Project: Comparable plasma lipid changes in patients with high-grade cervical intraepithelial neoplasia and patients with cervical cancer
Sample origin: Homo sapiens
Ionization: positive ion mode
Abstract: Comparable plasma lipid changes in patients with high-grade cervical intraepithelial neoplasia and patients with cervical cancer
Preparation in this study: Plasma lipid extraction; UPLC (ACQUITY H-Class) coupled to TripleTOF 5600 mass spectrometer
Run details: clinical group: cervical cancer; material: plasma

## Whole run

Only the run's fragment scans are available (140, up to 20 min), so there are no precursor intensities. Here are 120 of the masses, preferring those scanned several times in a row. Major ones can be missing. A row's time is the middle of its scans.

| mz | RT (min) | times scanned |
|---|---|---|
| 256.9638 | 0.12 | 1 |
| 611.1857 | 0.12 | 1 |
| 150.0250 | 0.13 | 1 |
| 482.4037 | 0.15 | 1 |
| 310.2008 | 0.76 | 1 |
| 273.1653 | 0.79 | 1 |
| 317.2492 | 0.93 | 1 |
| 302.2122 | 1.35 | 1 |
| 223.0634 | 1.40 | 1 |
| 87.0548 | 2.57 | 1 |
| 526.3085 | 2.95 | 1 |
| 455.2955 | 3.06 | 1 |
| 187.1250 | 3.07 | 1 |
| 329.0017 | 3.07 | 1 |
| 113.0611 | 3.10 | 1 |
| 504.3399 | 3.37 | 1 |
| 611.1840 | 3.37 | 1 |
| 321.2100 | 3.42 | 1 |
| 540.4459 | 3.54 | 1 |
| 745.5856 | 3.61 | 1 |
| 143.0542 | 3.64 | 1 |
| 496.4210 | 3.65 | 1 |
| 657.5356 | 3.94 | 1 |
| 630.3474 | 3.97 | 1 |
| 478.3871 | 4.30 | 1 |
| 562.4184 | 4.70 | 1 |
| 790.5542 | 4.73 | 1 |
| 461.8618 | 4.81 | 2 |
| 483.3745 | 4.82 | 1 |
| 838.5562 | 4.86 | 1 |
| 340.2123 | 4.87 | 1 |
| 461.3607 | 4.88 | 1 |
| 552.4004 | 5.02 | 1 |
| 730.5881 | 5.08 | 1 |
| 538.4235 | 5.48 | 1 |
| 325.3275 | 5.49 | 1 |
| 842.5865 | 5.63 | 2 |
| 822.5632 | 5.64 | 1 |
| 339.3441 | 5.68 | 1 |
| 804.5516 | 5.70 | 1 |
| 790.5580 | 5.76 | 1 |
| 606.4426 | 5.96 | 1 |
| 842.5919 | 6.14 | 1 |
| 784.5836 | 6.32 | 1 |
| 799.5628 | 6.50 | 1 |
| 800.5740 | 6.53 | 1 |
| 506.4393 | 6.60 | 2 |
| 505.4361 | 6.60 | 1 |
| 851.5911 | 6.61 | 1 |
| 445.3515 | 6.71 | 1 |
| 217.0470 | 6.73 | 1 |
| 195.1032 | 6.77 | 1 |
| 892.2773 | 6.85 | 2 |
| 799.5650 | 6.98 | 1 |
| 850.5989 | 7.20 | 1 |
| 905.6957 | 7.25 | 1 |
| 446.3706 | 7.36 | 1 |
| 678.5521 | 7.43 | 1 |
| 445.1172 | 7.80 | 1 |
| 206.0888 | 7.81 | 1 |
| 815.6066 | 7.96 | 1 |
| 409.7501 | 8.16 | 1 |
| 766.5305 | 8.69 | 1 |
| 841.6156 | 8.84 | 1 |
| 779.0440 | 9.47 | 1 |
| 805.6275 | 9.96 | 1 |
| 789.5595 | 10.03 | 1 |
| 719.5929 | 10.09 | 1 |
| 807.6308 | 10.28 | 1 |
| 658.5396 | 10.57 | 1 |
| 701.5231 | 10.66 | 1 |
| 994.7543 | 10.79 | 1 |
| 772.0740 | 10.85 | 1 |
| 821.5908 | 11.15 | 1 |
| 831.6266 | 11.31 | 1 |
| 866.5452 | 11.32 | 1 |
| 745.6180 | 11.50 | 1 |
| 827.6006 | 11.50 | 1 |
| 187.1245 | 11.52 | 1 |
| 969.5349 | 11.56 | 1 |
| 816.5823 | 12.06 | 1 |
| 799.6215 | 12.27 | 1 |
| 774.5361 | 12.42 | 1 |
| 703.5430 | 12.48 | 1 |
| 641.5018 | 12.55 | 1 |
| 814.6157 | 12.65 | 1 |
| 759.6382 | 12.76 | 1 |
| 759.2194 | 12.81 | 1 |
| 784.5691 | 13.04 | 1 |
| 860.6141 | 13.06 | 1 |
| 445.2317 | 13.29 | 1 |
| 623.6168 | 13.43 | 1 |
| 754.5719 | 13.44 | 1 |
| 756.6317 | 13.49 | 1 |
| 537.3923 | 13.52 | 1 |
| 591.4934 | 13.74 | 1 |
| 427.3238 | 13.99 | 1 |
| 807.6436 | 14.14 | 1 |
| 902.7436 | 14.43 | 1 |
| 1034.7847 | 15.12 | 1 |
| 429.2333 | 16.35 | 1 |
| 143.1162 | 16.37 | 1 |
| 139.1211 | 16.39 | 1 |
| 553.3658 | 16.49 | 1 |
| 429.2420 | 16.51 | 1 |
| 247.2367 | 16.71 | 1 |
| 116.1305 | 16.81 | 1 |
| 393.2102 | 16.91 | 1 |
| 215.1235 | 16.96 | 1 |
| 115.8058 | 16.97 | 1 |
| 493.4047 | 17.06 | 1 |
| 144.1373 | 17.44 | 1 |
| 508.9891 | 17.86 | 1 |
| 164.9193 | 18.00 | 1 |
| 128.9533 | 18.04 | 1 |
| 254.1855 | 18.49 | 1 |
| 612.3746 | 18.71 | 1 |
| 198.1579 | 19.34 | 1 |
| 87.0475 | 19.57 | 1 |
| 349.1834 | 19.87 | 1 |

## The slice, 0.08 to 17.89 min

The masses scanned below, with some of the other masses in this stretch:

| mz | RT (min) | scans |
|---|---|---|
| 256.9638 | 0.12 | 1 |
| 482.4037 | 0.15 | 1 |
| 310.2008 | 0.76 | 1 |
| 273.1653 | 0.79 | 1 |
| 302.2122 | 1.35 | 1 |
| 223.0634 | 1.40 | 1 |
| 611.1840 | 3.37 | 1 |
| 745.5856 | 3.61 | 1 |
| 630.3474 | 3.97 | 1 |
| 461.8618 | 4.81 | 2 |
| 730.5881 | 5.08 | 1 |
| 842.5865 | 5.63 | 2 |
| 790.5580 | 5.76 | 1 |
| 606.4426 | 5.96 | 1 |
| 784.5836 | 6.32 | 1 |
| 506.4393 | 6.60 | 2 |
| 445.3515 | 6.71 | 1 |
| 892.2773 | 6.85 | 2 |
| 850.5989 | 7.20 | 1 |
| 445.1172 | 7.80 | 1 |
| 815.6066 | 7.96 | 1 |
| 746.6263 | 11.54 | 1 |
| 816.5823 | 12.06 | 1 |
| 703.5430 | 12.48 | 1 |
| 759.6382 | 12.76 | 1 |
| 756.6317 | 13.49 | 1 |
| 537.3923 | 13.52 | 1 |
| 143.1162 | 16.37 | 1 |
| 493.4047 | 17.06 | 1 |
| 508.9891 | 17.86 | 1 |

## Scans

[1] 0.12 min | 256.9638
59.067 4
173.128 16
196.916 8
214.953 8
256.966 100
Reads as inorganic or metal-containing ion.

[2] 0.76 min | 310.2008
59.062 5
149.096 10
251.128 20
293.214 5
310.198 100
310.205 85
Tentative composition C17H28NO4+.
Peak formulas, by exact mass:
310.198 = precursor
251.128 = C14H19O4+ (loss of C3H9N)
149.096 = C10H13O+ (loss of C7H15NO3)

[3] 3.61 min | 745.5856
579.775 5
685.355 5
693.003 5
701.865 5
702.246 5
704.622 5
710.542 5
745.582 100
Tentative composition C41H82N2O7P+.

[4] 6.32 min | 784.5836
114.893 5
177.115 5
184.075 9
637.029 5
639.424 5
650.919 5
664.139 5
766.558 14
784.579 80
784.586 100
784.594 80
Ion C44H83NO8P+, likely [M+H]+ of C44H82NO8P; structure open.

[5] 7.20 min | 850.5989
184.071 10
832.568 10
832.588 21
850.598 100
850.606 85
Probably PC 40:6;O, C48H84NO9P, as [M+H]+.
Peak formulas, by exact mass:
850.598 = precursor
832.588 = C48H83NO8P+ (loss of H2O)

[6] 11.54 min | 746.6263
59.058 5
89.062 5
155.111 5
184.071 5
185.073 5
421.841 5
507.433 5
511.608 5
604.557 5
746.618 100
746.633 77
Tentative composition C42H86N2O6P+. The selected precursor is its M+1 isotope peak.

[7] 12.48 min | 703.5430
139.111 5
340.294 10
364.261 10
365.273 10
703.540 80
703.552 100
Tentative composition C38H76N2O7P+.
Peak formulas, by exact mass:
703.540 = precursor
139.111 = C9H15O+

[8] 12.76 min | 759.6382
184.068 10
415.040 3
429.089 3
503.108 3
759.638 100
Tentative composition C43H88N2O6P+.

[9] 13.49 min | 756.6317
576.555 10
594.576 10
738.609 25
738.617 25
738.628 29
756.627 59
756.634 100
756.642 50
Tentative composition C44H86NO8+. This scan alone may not settle the call.

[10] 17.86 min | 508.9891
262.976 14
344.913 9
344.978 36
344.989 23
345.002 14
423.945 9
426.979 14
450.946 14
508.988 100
Reads as inorganic or metal-containing ion.

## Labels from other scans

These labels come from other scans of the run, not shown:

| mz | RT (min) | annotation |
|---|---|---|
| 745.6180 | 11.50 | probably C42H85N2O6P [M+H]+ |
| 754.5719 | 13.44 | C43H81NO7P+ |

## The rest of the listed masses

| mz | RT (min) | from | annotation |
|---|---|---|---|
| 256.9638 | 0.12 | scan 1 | probably an inorganic or metal-containing ion |
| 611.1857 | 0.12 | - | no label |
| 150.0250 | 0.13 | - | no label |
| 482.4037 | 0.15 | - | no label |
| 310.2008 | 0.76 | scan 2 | tentatively C17H28NO4+ |
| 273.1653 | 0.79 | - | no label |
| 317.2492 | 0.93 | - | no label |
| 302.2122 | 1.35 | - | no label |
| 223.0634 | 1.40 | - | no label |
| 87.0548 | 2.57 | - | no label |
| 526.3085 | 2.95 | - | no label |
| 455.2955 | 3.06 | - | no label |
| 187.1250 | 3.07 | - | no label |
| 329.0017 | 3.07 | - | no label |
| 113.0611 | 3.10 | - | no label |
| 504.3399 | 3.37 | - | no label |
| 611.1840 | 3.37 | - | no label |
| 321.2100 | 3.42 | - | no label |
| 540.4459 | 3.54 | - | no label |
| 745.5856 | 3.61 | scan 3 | tentatively C41H82N2O7P+ |
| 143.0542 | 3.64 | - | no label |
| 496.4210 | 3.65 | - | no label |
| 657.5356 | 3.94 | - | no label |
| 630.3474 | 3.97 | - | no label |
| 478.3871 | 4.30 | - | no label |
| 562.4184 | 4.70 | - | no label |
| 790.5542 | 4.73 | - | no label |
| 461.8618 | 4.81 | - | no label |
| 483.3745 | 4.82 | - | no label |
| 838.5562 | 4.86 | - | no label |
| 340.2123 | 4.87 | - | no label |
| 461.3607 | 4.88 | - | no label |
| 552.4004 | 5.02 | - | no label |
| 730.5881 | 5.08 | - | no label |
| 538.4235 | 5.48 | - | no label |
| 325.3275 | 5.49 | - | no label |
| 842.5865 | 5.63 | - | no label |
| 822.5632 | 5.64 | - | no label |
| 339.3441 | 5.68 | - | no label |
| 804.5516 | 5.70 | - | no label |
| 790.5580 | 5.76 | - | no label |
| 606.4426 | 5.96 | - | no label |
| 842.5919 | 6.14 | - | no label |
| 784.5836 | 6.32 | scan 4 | probably C44H82NO8P [M+H]+ |
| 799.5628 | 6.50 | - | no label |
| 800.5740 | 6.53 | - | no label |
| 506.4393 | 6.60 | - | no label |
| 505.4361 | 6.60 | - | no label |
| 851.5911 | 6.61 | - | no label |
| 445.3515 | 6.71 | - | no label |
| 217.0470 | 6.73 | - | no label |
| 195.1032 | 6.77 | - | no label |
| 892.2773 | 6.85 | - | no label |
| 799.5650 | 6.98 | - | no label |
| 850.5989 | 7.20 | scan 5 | likely PC 40:6;O, C48H84NO9P [M+H]+ |
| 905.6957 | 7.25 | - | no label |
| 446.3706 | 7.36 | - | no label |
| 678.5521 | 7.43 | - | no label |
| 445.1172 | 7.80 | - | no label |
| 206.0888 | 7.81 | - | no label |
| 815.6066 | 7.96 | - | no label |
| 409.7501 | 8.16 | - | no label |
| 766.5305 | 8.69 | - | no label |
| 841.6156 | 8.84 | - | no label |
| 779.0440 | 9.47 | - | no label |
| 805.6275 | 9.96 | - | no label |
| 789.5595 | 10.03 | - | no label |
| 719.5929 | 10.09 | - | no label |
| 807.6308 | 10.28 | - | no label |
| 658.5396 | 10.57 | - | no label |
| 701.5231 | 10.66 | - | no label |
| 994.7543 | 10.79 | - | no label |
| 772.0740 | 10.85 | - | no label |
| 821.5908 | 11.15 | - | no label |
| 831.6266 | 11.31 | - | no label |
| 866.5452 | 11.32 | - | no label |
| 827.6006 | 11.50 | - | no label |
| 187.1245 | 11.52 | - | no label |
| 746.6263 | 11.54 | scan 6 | perhaps an isotope peak of C42H86N2O6P+ |
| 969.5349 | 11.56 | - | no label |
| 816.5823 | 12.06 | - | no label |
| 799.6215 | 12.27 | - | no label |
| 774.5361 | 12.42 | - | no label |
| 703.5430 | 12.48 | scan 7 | tentatively C38H76N2O7P+ |
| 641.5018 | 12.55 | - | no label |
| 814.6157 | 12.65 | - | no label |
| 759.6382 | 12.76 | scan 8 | tentatively C43H88N2O6P+ |
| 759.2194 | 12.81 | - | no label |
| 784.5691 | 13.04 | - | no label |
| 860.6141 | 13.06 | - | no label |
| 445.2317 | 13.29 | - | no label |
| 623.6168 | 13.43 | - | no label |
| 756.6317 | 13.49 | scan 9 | tentatively C44H86NO8+ |
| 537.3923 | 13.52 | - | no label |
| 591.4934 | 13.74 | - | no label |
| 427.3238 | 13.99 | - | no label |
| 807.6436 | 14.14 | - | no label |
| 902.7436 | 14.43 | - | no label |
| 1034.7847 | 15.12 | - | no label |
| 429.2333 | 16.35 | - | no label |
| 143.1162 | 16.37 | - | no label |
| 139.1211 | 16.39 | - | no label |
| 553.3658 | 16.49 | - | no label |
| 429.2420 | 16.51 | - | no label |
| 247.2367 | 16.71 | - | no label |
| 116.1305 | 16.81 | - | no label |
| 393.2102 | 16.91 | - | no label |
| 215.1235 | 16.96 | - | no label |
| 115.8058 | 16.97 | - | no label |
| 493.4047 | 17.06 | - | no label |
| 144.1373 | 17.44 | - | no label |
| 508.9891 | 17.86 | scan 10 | probably an inorganic or metal-containing ion |
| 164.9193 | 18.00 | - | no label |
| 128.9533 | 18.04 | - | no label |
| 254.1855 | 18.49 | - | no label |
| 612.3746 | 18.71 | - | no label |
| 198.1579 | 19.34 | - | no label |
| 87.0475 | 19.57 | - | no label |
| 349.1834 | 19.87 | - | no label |